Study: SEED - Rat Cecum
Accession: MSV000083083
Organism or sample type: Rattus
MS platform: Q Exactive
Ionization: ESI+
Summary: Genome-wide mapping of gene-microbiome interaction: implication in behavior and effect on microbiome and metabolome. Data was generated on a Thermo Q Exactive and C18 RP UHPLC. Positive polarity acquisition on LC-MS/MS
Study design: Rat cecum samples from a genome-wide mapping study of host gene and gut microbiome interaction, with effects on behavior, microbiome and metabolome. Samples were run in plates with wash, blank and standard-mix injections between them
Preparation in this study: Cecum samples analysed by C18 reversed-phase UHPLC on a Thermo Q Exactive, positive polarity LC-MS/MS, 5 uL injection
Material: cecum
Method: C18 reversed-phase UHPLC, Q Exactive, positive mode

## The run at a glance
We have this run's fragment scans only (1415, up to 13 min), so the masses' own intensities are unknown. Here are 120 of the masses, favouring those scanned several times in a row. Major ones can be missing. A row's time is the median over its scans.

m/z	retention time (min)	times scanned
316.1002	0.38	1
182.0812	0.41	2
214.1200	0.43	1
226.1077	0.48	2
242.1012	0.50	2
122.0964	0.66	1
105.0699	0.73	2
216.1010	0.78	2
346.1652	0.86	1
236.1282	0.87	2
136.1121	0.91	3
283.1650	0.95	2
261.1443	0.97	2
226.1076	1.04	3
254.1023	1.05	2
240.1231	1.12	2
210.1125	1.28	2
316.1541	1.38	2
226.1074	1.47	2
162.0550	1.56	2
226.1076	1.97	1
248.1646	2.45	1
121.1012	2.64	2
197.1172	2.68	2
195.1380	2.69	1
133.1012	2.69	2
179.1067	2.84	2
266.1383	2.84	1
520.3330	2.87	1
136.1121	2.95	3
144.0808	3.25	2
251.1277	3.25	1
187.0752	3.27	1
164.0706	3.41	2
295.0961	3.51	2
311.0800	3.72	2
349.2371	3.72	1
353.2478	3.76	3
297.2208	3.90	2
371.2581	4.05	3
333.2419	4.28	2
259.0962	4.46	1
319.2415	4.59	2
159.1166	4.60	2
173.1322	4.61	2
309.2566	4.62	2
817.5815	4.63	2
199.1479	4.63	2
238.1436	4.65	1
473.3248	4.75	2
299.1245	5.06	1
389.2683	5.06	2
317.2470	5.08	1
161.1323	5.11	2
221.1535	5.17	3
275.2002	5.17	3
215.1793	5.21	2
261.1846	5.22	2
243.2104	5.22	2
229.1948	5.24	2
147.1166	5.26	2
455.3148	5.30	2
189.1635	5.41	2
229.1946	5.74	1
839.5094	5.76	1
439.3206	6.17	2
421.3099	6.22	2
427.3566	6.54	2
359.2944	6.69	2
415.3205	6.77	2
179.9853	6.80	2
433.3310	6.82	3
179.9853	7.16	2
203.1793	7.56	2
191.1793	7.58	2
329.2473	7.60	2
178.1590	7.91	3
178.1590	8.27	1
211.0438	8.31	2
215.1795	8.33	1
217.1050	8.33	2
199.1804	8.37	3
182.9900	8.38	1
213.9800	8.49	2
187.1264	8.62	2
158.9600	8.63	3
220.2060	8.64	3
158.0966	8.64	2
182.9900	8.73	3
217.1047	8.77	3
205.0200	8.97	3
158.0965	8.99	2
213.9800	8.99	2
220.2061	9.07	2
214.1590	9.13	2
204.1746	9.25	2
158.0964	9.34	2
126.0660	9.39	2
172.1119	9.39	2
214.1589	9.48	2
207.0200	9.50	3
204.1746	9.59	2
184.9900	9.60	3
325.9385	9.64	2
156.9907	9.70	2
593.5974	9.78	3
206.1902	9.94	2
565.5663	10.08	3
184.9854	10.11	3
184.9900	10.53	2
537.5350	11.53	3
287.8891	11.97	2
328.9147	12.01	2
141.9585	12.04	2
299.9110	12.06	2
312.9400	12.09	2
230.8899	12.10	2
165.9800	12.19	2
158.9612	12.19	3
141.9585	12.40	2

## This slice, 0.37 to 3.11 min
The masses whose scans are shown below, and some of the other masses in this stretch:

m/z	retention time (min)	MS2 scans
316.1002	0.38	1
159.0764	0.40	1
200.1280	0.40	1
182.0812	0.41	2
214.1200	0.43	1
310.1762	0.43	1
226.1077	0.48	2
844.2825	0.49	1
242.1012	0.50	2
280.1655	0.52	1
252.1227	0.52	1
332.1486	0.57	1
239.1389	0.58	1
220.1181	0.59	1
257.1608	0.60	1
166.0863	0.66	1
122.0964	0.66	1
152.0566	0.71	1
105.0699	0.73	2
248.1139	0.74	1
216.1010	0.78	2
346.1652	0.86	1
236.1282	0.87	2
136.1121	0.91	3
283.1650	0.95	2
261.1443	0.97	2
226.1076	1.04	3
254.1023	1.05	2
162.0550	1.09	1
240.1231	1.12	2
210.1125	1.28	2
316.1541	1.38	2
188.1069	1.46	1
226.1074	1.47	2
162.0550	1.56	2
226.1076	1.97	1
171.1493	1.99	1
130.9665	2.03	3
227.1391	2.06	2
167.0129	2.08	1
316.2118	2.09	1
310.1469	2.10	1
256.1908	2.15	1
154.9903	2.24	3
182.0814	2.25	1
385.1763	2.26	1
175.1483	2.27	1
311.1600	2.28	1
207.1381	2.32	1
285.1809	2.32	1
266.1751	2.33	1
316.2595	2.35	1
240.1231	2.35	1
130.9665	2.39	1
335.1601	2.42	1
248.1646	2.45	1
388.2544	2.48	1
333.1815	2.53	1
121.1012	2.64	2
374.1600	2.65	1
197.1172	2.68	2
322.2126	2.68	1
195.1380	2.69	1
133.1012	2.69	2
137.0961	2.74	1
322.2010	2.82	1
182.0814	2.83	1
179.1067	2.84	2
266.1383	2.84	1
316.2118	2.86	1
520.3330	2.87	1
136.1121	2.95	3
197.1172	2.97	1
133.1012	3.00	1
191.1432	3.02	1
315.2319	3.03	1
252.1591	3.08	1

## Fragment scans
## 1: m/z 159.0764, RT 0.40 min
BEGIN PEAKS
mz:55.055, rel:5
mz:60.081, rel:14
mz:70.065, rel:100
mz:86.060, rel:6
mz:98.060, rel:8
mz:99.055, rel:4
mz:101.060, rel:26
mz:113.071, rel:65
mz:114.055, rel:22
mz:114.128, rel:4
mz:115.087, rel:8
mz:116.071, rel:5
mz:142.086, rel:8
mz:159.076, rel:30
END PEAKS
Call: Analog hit: Citrulline | NC(=O)NCCCC(N)C(=O)O | [M+H]+ | delta -17.0265 | -H3N. That gives C6H11N2O3+. The formula is firmer than the structure.
Fragment ions: 70.065 C4H8N+ (C2H3NO3 lost); 86.060 C4H8NO+ (C2H3NO2 lost); 98.060 C5H8NO+ (CH3NO2 lost); 113.071 C5H9N2O+ (CH2O2 lost); 114.055 C5H8NO2+ (CH3NO lost); 115.087 C5H11N2O+ (CO2 lost); 116.071 C5H10NO2+ (HNCO lost); 159.076 C6H11N2O3+ precursor

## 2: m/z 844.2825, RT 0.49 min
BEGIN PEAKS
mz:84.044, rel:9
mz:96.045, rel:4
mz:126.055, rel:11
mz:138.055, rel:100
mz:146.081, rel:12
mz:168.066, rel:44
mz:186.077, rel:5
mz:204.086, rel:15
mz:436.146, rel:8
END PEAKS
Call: By mass alone: 168.066 C8H10NO3+, 146.081 C6H12NO3+, 138.055 C7H8NO2+, 126.055 C6H8NO2+, 84.044 C4H6NO+. No formula scored well. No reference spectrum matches.

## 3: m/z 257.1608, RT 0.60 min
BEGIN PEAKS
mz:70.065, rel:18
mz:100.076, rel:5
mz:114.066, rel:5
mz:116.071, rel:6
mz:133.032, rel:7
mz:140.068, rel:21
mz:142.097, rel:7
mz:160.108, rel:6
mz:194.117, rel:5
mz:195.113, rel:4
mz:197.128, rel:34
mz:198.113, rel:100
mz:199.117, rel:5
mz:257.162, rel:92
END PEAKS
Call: C11H21N4O3+; most likely C11H20N4O3 as [M+H]+. No structure assigned. (p = 0.95).
Fragment ions: 70.065 C4H8N+; 100.076 C5H10NO+; 114.066 C4H8N3O+; 116.071 C5H10NO2+; 142.097 C6H12N3O+; 160.108 C6H14N3O2+ (C5H7NO lost); 197.128 C10H17N2O2+ (CH4N2O lost); 198.113 C10H16NO3+ (CH5N3 lost); 257.162 C11H21N4O3+ precursor
Chance of each structure for C11H20N4O3 [M+H]+: N=C(N)NCCCCC(=O)N1CCCC1C(=O)O (in silico) (20%); something else (80%)

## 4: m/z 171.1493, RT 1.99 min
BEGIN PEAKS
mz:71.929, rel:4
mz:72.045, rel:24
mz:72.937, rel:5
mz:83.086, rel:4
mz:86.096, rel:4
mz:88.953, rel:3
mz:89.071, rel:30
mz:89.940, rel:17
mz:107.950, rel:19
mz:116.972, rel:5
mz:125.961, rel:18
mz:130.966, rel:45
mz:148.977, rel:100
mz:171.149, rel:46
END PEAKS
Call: Best ion formula, uncertain: C9H19N2O+. Some main peaks are unassigned, so the spectrum may be mixed.

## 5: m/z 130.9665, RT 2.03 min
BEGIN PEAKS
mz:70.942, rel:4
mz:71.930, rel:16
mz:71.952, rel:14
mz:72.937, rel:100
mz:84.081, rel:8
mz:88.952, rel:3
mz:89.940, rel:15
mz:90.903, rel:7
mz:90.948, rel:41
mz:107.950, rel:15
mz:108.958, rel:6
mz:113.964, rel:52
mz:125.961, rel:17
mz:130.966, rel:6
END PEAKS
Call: Likely inorganic or metal-containing ion. (p = 0.80)

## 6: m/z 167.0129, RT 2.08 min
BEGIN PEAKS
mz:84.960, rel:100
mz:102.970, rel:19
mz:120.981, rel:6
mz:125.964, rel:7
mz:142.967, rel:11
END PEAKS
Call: Likely calcium adduct ion: CaC5H7N2O2+. (p = 0.86)

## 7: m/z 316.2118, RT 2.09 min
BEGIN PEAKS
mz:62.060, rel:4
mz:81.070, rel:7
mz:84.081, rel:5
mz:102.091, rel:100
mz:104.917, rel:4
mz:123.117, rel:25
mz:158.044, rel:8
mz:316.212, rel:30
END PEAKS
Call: C16H30NO5+; most likely C16H29NO5 as [M+H]+. No structure assigned. (p = 0.89).
Fragment ions: 81.070 C6H9+; 84.081 C5H10N+; 102.091 C5H12NO+; 123.117 C9H15+; 158.044 C6H8NO4+; 316.212 C16H30NO5+ precursor
Chance of each structure for C16H29NO5 [M+H]+: COC(=O)CCC(=O)OCCN1C(C)(C)CC(O)CC1(C)C (11%); CC1(C)CC(OC(=O)CCCC(=O)O)CC(C)(C)N1CCO (in silico) (3%); COC(=O)CCC(=O)OC1CC(C)(C)N(CCO)C(C)(C)C1 (in silico) (3%); something else (83%)

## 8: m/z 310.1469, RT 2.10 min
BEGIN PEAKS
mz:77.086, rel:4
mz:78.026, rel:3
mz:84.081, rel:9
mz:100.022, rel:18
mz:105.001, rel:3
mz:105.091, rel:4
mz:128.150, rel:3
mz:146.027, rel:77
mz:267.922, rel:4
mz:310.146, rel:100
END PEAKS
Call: Best ion formula, uncertain: C16H24NO3S+. This scan alone may not settle the call. (p = 0.80).
Fragment ions: 84.081 C5H10N+; 100.022 C4H6NS+; 105.001 C3H5O2S+; 105.091 C5H13O2+; 146.027 C5H8NO2S+; 310.146 C16H24NO3S+ precursor
Chance of each structure for C16H23NO3S [M+H]+: CCC(C)(C)c1ccc(OCC2NC(C(=O)O)CS2)cc1 (24%); Cc1ccc(C(C)(C)C)c(OCC2NC(C(=O)O)CS2)c1 (7%); something else (69%)

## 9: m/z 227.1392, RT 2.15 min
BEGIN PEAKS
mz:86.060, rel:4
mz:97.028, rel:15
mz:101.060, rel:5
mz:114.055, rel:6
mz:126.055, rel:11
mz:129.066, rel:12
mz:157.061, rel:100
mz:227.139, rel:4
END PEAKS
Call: Tentatively pentobarbital, CCCC(C)C1(CC)C(=O)NC(=O)NC1=O (C11H18N2O3, [M+H]+). (p = 0.62).
Fragment ions: 86.060 C4H8NO+; 97.028 C5H5O2+; 101.060 C5H9O2+; 114.055 C5H8NO2+; 126.055 C6H8NO2+; 129.066 C5H9N2O2+ (C6H10O lost); 157.061 C6H9N2O3+ (C5H10 lost); 227.139 C11H19N2O3+ precursor
Chance of each structure for C11H18N2O3 [M+H]+: pentobarbital, CCCC(C)C1(CC)C(=O)NC(=O)NC1=O (62%); Amobarbital, CCC1(CCC(C)C)C(=O)N=C(O)NC1=O (14%); 5-ethyl-5-pentan-3-yl-1,3-diazinane-2,4,6-trione, CCC(CC)C1(CC)C(=O)NC(=O)NC1=O (8%); something else (16%)

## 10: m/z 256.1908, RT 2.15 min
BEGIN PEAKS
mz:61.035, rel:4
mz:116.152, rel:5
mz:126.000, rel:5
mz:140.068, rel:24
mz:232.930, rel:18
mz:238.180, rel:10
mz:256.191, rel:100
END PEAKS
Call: Composition C14H26NO3+; not identified further. This scan alone may not settle the call.

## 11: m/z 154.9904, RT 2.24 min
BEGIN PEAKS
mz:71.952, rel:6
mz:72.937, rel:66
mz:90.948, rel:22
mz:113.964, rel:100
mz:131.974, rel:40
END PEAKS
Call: Likely inorganic or metal-containing ion. (p = 0.80)

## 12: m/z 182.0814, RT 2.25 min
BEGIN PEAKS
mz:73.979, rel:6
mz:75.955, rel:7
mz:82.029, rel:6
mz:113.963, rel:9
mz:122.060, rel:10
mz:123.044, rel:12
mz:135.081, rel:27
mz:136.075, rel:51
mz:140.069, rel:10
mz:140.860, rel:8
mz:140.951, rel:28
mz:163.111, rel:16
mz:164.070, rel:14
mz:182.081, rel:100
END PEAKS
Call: C9H12NO3+; most likely C9H11NO3 as [M+H]+. No structure assigned.

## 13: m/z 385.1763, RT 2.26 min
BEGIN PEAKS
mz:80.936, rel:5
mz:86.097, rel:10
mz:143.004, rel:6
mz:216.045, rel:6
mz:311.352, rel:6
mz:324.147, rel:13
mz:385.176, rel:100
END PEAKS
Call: Best ion formula, uncertain: C21H25N2O5+. This scan alone may not settle the call. (p = 0.81).
Fragment ions: 86.097 C5H12N+; 324.147 C19H20N2O3+•; 385.176 C21H25N2O5+ precursor

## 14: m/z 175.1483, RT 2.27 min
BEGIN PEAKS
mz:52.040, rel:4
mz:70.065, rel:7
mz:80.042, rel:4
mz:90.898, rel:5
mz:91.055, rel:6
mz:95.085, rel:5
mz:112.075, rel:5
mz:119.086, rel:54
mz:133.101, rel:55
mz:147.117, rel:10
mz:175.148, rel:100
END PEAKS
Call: Losses from the precursor: C2H4 to 147.117, C3H6 to 133.101, C4H8 to 119.086. By mass alone: 147.117 C11H15+, 133.101 C10H13+, 119.086 C9H11+, 95.085 C7H11+, 91.055 C7H7+. No formula scored well. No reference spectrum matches.

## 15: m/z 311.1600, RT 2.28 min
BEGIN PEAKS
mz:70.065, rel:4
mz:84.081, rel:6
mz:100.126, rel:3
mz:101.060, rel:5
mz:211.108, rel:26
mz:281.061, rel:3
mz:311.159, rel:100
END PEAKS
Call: C15H23N2O5+; most likely C15H22N2O5 as [M+H]+. No structure assigned. This scan alone may not settle the call. (p = 0.75).
Fragment ions: 70.065 C4H8N+; 84.081 C5H10N+; 101.060 C5H9O2+; 211.108 C10H15N2O3+; 311.159 C15H23N2O5+ precursor

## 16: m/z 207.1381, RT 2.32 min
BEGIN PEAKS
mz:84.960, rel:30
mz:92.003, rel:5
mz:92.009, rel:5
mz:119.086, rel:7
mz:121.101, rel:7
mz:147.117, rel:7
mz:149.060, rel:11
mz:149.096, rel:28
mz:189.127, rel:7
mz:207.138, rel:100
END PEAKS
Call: Composition C13H19O2+; not identified further. (p = 0.95).
Fragment ions: 119.086 C9H11+ (C4H8O2 lost); 121.101 C9H13+ (C4H6O2 lost); 147.117 C11H15+ (C2H4O2 lost); 149.060 C9H9O2+ (C4H10 lost); 149.096 C10H13O+ (C3H6O lost); 189.127 C13H17O+ (H2O lost); 207.138 C13H19O2+ precursor
Chance of each structure for C13H18O2 [M+H]+: 4-Oxo-b-ionone, CC(=O)C=CC1=C(C)C(=O)CCC1(C)C (22%); 3,5,5-trimethyl-4-[(E)-3-oxobut-1-enyl]cyclohex-2-en-1-one, CC(=O)C=CC1C(C)=CC(=O)CC1(C)C (4%); Nectriatone B, CC(=O)C=CC1(C)C(C)C=CC(=O)C1C (3%); something else (71%)

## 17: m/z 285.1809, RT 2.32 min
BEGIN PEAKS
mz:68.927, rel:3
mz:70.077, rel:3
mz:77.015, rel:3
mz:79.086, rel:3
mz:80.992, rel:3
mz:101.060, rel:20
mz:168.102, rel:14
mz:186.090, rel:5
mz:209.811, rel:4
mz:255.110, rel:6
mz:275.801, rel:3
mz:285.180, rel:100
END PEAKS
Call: C14H25N2O4+; most likely C14H24N2O4 as [M+H]+. No structure assigned. This scan alone may not settle the call. (p = 0.76).
Fragment ions: 101.060 C5H9O2+; 168.102 C9H14NO2+; 285.180 C14H25N2O4+ precursor

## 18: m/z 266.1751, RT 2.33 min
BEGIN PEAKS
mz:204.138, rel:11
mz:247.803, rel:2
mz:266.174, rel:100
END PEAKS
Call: Composition C15H24NO3+; not identified further. This scan alone may not settle the call. (p = 0.97).
Fragment ions: 204.138 C13H18NO+ (C2H6O2 lost); 266.174 C15H24NO3+ precursor

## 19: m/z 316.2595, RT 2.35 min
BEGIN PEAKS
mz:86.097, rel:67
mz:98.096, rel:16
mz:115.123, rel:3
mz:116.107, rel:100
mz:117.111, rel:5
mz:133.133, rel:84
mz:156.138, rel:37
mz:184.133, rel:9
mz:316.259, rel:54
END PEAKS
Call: Ranked ion formulas (unconfirmed): C16H34N3O3+, score 0.77. The first would be C16H33N3O3 as [M+H]+. Under C16H34N3O3+: fragments: 184.133 C10H18NO2+, 156.138 C9H18NO+, 133.133 C6H17N2O+, 116.107 C6H14NO+, 98.096 C6H12N+, 86.097 C5H12N+. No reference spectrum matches.

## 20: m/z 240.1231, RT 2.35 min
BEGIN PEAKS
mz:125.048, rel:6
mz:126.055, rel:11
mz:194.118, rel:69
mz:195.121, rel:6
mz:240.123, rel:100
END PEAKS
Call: C12H18NO4+; most likely C12H17NO4 as [M+H]+. No structure assigned. (p = 0.72).
Fragment ions: 126.055 C6H8NO2+; 194.118 C11H16NO2+ (CH2O2 lost); 240.123 C12H18NO4+ precursor

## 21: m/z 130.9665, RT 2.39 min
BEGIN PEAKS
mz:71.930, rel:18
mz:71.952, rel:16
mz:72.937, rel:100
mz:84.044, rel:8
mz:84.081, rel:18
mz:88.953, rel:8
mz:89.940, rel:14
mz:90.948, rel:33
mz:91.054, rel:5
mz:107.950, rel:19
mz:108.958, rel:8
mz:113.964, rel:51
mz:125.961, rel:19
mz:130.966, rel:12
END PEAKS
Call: Likely inorganic or metal-containing ion. (p = 0.80)

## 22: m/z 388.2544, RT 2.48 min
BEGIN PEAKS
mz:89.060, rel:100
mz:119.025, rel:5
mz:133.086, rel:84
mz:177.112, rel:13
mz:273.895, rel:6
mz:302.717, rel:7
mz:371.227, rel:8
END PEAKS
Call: [M+NH4]+ of C16H34O9: Octaethylene glycol, OCCOCCOCCOCCOCCOCCOCCOCCO. (p = 0.90). Class: Organooxygen compounds.
Fragment ions: 89.060 C4H9O2+ from *CCOCCO; 133.086 C6H13O3+ from *CCOCCOCCO; 177.112 C8H17O4+ from *CCOCCOCCOCCO; 371.227 C16H35O9+ (NH3 lost)
Chance of each structure for C16H34O9 [M+NH4]+: Octaethylene glycol, OCCOCCOCCOCCOCCOCCOCCOCCO (90%); something else (10%)

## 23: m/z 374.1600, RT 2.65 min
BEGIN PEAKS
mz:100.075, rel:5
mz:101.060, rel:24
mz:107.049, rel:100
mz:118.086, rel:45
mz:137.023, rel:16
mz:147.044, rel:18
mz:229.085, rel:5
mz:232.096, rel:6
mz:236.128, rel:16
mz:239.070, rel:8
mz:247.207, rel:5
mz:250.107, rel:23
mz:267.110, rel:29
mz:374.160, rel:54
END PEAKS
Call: Best ion formula, uncertain: C20H24NO6+. (p = 0.68).
Fragment ions: 100.075 C5H10NO+; 101.060 C5H9O2+; 107.049 C7H7O+; 118.086 C5H12NO2+; 137.023 C7H5O3+; 147.044 C9H7O2+; 236.128 C13H18NO3+; 239.070 C15H11O3+; 250.107 C13H16NO4+; 267.110 C13H17NO5+•; 374.160 C20H24NO6+ precursor

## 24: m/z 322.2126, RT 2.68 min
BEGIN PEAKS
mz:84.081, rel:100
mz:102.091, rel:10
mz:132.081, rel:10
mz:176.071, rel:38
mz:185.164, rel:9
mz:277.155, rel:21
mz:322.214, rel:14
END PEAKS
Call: C17H28N3O3+ fits the precursor's mass; [M+H]+ of C17H27N3O3. Structure not assigned.
Fragment ions: 84.081 C5H10N+; 102.091 C5H12NO+; 132.081 C9H10N+; 176.071 C10H10NO2+; 185.164 C10H21N2O+; 277.155 C15H21N2O3+ (C2H7N lost); 322.214 C17H28N3O3+ precursor

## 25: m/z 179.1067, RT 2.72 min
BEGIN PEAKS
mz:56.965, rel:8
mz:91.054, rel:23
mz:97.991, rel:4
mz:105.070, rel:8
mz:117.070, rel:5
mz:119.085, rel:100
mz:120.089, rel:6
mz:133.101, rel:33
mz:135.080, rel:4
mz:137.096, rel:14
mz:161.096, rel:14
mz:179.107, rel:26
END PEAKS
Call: Composition C11H15O2+; not identified further. (p = 1.00).
Fragment ions: 91.054 C7H7+ (C4H8O2 lost); 105.070 C8H9+ (C3H6O2 lost); 117.070 C9H9+ (C2H6O2 lost); 119.085 C9H11+ (C2H4O2 lost); 133.101 C10H13+ (CH2O2 lost); 137.096 C9H13O+ (C2H2O lost); 161.096 C11H13O+ (H2O lost); 179.107 C11H15O2+ precursor

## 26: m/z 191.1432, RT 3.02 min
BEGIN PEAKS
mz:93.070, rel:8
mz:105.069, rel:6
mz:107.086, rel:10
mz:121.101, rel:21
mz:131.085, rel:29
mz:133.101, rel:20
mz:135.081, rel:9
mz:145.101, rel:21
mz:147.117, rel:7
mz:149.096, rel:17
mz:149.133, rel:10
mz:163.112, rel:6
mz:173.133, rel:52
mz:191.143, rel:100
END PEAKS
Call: Composition C13H19O+; not identified further. (p = 1.00).
Fragment ions: 93.070 C7H9+ (C6H10O lost); 105.069 C8H9+ (C5H10O lost); 107.086 C8H11+ (C5H8O lost); 121.101 C9H13+ (C4H6O lost); 131.085 C10H11+ (C3H8O lost); 133.101 C10H13+ (C3H6O lost); 135.081 C9H11O+ (C4H8 lost); 145.101 C11H13+ (C2H6O lost); 147.117 C11H15+ (C2H4O lost); 149.096 C10H13O+ (C3H6 lost); 149.133 C11H17+ (C2H2O lost); 163.112 C11H15O+ (C2H4 lost); 173.133 C13H17+ (H2O lost); 191.143 C13H19O+ precursor

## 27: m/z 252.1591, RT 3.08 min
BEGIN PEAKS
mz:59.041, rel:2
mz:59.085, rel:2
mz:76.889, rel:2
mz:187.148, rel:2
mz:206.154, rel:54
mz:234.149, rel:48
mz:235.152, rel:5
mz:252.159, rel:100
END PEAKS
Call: C14H22NO3+; most likely C14H21NO3 as [M+H]+. No structure assigned. (p = 0.93).
Fragment ions: 206.154 C13H20NO+ (CH2O2 lost); 234.149 C14H20NO2+ (H2O lost); 252.159 C14H22NO3+ precursor
Chance of each structure for C14H21NO3 [M+H]+: CC(C)CC(NCCc1ccc(O)cc1)C(=O)O (10%); 8-(5-hydroxy-6-methyl-2-pyridinyl)octanoic acid, Cc1nc(CCCCCCCC(=O)O)ccc1O (6%); 2-[(2-hydroxy-2-phenylethyl)amino]-4-methylpentanoic acid, CC(C)CC(NCC(O)c1ccccc1)C(=O)O (5%); something else (79%)

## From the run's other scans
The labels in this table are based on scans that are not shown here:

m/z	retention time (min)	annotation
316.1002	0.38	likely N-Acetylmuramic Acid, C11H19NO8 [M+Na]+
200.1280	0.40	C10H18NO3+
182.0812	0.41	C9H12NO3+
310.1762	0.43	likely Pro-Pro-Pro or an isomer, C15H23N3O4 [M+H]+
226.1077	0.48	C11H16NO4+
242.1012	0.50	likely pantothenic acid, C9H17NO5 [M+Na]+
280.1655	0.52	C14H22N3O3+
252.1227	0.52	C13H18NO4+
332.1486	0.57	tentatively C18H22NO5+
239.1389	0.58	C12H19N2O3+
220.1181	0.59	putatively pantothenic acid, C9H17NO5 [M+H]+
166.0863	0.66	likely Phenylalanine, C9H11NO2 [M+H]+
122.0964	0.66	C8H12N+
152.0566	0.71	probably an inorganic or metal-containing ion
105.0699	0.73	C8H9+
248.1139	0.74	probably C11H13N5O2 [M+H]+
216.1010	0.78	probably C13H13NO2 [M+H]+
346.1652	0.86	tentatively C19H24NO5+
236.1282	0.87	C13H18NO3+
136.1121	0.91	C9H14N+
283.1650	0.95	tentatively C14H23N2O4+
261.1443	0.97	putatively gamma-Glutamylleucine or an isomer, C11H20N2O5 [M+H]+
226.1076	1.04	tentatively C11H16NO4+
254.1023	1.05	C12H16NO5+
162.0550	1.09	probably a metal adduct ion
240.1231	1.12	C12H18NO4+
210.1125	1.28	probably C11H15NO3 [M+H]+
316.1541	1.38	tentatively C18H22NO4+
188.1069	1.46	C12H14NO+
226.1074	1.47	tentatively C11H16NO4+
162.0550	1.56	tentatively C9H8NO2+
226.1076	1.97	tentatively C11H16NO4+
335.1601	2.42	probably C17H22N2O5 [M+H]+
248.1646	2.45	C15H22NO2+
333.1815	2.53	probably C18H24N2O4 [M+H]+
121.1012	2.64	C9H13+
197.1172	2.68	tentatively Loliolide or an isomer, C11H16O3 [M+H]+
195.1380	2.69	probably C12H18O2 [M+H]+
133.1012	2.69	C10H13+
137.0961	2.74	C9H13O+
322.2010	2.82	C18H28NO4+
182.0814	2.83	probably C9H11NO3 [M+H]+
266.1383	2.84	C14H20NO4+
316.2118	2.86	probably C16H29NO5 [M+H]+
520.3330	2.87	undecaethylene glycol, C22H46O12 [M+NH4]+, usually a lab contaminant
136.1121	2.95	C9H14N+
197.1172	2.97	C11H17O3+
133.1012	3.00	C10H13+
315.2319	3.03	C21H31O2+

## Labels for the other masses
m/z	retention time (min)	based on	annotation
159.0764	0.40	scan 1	C6H11N2O3+
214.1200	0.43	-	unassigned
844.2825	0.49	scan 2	unassigned
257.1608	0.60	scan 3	probably C11H20N4O3 [M+H]+
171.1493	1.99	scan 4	tentatively C9H19N2O+ (the spectrum may be mixed)
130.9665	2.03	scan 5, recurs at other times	probably an inorganic or metal-containing ion (perhaps background, or a peak's tail)
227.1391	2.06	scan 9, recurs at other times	tentatively pentobarbital, C11H18N2O3 [M+H]+ (perhaps background, or a peak's tail)
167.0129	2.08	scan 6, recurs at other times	probably a calcium adduct ion (perhaps background, or a peak's tail)
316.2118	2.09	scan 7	probably C16H29NO5 [M+H]+
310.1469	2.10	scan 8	tentatively C16H24NO3S+
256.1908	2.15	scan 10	probably C14H26NO3+
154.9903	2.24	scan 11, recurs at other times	probably an inorganic or metal-containing ion (perhaps background, or a peak's tail)
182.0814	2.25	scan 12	probably C9H11NO3 [M+H]+
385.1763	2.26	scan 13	tentatively C21H25N2O5+
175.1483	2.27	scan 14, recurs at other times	unassigned (perhaps background, or a peak's tail)
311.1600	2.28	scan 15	probably C15H22N2O5 [M+H]+
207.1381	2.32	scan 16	C13H19O2+
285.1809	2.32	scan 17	probably C14H24N2O4 [M+H]+
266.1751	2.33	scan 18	probably C15H24NO3+
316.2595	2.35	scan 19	unassigned
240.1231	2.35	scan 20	probably C12H17NO4 [M+H]+
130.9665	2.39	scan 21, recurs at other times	probably an inorganic or metal-containing ion (perhaps background, or a peak's tail)
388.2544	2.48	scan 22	Octaethylene glycol, C16H34O9 [M+NH4]+, usually a lab contaminant
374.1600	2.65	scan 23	tentatively C20H24NO6+
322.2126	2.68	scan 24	probably C17H27N3O3 [M+H]+
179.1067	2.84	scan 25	C11H15O2+
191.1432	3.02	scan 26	C13H19O+
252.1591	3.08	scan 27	probably C14H21NO3 [M+H]+